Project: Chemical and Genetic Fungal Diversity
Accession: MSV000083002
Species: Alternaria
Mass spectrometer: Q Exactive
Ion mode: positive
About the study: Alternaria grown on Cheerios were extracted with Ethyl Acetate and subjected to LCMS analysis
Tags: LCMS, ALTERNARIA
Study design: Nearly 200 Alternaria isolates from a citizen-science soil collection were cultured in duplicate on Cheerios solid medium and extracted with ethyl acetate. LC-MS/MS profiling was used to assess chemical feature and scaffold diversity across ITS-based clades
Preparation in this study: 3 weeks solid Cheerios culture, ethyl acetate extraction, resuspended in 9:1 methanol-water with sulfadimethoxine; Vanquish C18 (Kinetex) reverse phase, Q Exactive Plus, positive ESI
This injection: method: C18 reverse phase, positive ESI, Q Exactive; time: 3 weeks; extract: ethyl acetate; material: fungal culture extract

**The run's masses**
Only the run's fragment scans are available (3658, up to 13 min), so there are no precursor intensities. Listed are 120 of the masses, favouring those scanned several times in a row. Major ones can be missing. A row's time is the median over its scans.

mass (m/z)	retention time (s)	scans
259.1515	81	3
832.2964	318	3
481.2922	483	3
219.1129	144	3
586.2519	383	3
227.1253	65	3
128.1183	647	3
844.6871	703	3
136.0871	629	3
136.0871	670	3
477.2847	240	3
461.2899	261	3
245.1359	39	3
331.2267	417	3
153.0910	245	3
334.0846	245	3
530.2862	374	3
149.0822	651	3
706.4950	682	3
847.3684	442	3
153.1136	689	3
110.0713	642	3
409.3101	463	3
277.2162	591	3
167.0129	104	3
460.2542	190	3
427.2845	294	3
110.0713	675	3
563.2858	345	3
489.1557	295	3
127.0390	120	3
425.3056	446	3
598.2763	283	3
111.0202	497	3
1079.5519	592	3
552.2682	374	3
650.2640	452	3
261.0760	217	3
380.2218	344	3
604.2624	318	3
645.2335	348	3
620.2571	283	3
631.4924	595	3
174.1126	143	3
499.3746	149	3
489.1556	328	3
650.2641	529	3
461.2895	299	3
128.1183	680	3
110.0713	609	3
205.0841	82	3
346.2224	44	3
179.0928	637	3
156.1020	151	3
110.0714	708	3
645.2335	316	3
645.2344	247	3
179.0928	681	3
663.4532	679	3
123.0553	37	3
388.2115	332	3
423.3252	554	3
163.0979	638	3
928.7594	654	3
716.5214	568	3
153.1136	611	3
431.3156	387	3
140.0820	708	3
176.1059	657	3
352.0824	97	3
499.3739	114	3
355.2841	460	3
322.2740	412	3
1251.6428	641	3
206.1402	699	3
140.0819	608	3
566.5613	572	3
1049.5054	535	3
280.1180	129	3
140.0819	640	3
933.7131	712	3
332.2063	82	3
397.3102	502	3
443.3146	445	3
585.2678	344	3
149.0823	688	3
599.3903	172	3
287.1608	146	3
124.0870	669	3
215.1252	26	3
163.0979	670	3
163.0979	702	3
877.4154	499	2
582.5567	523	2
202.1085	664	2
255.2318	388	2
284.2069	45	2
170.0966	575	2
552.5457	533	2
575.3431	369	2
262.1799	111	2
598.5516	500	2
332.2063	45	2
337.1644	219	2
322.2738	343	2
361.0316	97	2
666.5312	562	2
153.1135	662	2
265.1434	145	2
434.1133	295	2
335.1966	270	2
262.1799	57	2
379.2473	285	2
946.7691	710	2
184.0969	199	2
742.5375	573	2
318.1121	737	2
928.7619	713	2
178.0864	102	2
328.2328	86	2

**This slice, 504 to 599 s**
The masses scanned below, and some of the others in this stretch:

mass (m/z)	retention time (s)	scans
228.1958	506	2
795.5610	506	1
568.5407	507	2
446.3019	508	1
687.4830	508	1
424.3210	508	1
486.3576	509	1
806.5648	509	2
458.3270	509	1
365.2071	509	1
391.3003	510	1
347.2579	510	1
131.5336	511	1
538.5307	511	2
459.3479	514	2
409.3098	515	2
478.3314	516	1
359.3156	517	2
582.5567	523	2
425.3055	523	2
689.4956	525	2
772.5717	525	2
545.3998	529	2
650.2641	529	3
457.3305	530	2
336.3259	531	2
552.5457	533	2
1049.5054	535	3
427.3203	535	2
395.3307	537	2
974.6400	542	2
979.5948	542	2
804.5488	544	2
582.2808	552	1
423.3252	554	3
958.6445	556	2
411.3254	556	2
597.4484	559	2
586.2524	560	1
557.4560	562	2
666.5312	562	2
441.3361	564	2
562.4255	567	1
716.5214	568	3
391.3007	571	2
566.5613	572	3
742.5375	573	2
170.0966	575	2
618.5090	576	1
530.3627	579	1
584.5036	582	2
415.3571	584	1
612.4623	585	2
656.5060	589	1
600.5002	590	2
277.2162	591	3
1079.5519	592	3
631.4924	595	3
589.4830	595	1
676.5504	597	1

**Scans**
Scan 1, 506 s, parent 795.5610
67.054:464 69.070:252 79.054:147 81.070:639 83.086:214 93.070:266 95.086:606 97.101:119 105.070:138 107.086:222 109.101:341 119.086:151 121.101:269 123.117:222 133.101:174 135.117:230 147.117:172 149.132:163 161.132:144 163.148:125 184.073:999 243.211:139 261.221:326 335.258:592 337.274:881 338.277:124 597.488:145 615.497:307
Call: Neutral losses: C6H12O6 to 615.497. Fragments with one fitting formula: 121.101 C9H13+, 109.101 C8H13+, 95.086 C7H11+, 81.070 C6H9+, 67.054 C5H7+.

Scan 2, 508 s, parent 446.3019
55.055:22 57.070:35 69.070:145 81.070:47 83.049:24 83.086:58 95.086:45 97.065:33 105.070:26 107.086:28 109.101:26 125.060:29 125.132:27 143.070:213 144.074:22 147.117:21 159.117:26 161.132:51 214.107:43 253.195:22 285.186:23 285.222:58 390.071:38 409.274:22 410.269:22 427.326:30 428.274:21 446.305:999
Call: C28H41NNaO2+; most likely C28H41NO2 as [M+Na]+. No structure assigned. Another ion of the same compound would help confirm this.

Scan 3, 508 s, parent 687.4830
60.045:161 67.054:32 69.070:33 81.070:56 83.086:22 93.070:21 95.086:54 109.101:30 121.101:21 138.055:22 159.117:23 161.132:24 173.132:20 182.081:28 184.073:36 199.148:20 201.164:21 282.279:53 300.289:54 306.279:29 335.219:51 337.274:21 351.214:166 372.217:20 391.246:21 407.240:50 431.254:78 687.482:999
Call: Fragments with one fitting formula: 95.086 C7H11+, 81.070 C6H9+, 69.070 C5H9+, 67.054 C5H7+, 60.045 C2H6NO+.

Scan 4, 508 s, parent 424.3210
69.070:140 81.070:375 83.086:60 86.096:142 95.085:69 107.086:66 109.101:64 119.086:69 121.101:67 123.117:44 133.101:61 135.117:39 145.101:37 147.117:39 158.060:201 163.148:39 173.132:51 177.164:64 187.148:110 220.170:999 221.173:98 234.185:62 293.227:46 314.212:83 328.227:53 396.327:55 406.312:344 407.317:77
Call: Appears at about the same time as scan 2, and the two masses fit one molecule, C28H41NO2, as [M+Na]+ there and [M+H]+ here. From this scan alone: Fragments with one fitting formula: 119.086 C9H11+, 95.085 C7H11+, 86.096 C5H12N+, 81.070 C6H9+, 69.070 C5H9+.

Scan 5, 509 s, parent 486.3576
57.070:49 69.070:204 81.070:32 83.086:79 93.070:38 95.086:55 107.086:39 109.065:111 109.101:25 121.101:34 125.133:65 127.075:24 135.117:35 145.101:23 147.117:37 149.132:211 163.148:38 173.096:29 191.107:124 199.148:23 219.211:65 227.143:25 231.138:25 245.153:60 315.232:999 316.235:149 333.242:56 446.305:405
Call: Ion formula probably C30H48NO4+. Another ion of the same compound would help confirm this.

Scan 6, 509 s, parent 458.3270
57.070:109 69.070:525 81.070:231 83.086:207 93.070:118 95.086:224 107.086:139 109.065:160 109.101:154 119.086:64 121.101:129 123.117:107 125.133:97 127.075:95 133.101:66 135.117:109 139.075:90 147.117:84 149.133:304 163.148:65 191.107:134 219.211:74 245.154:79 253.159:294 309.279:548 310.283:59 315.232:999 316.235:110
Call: Tentatively Jiangxienone, CC(C)C(C)C=CC(C)C1CCC2C(=CC(=O)OC3(C)CCC=CC3=O)C(=O)CCC21C (C28H40O4, [M+NH4]+).
Chance of each structure for C28H40O4 [M+NH4]+: Jiangxienone, CC(C)C(C)C=CC(C)C1CCC2C(=CC(=O)OC3(C)CCC=CC3=O)C(=O)CCC21C, p=0.59; none of these, p=0.41

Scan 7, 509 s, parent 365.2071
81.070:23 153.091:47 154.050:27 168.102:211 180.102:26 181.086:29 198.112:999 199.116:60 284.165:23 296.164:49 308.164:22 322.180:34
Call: Tentative formulas, best first: C19H29N2O5+ 0.39.

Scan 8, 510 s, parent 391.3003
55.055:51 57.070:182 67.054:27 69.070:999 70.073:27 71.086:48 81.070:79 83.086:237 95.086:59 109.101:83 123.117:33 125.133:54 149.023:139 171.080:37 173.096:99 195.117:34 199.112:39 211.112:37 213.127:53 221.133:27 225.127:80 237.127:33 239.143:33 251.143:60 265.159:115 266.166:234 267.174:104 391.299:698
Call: Ion formula probably C28H39O+. Another ion of the same compound would help confirm this.

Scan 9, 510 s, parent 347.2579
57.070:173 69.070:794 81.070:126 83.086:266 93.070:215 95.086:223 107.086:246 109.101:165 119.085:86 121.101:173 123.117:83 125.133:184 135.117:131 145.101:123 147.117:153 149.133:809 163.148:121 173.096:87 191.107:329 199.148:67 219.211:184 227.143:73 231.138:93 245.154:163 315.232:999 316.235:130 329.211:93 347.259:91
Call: Neutral losses: CH4O to 315.232. C22H35O3+; most likely C22H34O3 as [M+H]+. No structure assigned.
Chance of each structure for C22H34O3 [M+H]+: Volemolide, COC12CCC3(C)C(CCC3C(C)C=CC(C)C(C)C)C1=CC(=O)O2, p=0.43; COC(=O)C1=CC(=O)CCC2(C)C1CCC2C(C)C=CC(C)C(C)C, p=0.06; Demethylincisterol A5, CC(=CC(C)C1CCC2C3=CC(=O)OC3(O)CCC21C)C(C)C(C)C, p=0.04; none of these, p=0.47

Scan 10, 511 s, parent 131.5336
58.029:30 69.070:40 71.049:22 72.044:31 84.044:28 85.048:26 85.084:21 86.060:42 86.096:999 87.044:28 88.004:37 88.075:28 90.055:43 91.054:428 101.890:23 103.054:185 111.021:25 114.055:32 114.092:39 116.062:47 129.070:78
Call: Unknown.

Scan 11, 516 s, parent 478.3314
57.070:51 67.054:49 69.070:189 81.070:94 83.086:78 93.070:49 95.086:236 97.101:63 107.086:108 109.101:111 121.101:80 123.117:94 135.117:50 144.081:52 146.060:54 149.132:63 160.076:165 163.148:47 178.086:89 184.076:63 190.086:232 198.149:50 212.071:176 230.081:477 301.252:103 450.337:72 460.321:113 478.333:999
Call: Formula only (level 4): ion C31H44NO3+; adduct uncertain.

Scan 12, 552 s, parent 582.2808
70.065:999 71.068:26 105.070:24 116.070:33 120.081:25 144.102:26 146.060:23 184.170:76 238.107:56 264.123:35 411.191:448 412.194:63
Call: Ion formula probably C31H40N3O8+. Another ion of the same compound would help confirm this.

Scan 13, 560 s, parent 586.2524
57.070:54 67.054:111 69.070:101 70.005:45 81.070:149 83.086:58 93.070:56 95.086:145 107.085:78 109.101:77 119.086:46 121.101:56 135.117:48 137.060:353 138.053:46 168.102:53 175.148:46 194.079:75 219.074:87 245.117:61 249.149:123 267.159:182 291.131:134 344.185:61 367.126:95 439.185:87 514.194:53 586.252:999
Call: C31H37N3NaO7+; most likely C31H37N3O7 as [M+Na]+. No structure assigned. Likely class: Peptidomimetics. Another ion of the same compound would help confirm this.

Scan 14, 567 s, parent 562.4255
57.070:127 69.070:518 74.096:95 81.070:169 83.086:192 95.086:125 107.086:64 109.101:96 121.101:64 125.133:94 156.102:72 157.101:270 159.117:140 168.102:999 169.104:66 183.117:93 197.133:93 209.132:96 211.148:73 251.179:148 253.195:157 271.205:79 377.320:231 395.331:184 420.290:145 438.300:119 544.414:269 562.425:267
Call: Formula only (level 4): ion C37H56NO3+; adduct uncertain.

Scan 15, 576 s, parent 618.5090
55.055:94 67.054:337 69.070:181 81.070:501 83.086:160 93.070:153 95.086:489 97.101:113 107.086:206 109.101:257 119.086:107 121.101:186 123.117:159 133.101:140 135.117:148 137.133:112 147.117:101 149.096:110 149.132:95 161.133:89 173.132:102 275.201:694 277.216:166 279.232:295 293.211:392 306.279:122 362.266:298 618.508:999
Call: Ion formula probably C38H68NO5+. Another ion of the same compound would help confirm this.

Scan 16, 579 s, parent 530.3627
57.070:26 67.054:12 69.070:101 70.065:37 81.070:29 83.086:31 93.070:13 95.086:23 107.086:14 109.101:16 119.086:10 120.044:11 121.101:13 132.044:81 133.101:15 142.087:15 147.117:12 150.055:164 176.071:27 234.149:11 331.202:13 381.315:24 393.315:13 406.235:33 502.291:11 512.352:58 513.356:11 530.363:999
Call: Level 4: C35H48NO3+.

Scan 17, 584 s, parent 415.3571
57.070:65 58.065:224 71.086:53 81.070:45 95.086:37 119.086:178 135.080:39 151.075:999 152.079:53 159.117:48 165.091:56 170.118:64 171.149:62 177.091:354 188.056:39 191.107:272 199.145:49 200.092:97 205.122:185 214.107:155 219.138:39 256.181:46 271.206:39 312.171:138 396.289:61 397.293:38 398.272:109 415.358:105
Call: Composition C28H47O2+; not identified further.
Chance of each structure for C28H46O2 [M+H]+: CC(=CCC1=C(C)C(=O)C=C(C)C1=O)CCCC(C)CCCC(C)CCCC(C)C, p=0.09; CC(C)=CCCC(C)CCCC(C)CCCC1(C)CCc2cc(O)c(C)c(C)c2O1, p=0.08; CC(=CCCC1(C)CCc2cc(O)c(C)c(C)c2O1)CCCC(C)CCCC(C)C, p=0.08; dehydro-gamma-tocopherol, Cc1c(O)cc2c(c1C)OC(C)(CCCC(C)CCCC(C)CCCC(C)C)C=C2, p=0.08; CC(=CCCC(C)CCCC1(C)CCc2cc(O)c(C)c(C)c2O1)CCCC(C)C, p=0.07; none of these, p=0.60

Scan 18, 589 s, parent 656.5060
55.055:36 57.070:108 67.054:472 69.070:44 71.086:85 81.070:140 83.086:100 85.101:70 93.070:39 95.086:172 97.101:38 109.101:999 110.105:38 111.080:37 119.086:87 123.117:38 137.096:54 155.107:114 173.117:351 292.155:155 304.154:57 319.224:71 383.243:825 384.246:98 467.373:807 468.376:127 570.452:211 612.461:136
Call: Composition C37H70NO8+; not identified further.

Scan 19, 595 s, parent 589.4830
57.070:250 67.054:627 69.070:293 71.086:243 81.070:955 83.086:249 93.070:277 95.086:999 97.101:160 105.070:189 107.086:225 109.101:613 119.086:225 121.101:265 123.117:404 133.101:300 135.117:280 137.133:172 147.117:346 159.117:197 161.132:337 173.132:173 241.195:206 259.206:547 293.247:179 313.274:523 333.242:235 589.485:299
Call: Formula only (level 4): C37H64O5, [M+H]+.

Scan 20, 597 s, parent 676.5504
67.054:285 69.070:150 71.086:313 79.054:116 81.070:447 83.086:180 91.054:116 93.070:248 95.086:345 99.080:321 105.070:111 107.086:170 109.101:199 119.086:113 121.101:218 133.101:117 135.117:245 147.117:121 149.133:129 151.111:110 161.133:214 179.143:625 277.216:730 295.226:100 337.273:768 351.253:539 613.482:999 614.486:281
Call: The ion is best explained as C41H74NO6+.

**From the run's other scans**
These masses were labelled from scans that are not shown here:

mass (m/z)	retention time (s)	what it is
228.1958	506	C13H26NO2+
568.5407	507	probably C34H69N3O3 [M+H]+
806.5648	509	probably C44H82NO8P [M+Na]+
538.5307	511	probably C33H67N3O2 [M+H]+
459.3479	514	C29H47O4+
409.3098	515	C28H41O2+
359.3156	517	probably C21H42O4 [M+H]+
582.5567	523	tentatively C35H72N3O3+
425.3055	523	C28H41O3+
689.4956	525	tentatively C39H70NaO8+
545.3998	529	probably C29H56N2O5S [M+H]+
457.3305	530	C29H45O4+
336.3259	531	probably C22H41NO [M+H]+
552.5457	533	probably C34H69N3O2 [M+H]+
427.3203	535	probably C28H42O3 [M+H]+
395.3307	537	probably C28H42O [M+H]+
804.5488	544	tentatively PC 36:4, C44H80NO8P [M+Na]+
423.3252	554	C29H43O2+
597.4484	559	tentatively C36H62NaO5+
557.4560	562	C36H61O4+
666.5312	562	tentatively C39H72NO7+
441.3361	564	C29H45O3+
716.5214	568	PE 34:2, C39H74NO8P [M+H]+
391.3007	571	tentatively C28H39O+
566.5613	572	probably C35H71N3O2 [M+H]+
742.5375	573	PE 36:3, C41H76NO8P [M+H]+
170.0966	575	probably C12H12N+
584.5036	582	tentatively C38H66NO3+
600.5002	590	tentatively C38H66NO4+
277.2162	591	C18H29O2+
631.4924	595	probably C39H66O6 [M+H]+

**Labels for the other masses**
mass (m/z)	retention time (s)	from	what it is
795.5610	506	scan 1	unassigned
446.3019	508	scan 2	probably C28H41NO2 [M+Na]+
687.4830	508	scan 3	unassigned
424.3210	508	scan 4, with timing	probably [M+H]+ of the molecule that gives 446.3019 (C28H41NO2)
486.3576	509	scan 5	tentatively C30H48NO4+
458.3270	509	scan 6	tentatively Jiangxienone, C28H40O4 [M+NH4]+
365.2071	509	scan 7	unassigned
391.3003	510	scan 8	tentatively C28H39O+
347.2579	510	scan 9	probably C22H34O3 [M+H]+
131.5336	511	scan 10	unassigned
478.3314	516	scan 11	C31H44NO3+
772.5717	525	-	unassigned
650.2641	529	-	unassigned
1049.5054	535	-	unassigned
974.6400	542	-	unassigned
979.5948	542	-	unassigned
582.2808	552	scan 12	tentatively C31H40N3O8+
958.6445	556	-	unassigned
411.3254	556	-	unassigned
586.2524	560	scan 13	probably C31H37N3O7 [M+Na]+
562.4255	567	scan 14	C37H56NO3+
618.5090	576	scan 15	tentatively C38H68NO5+
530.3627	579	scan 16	C35H48NO3+
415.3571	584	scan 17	C28H47O2+
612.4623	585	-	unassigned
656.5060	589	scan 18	C37H70NO8+
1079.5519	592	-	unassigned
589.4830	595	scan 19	probably C37H64O5 [M+H]+
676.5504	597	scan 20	C41H74NO6+

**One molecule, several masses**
- At 508 s, 2 masses probably come from one molecule, C28H41NO2: 446.3019 [M+Na]+ and 424.3210 [M+H]+.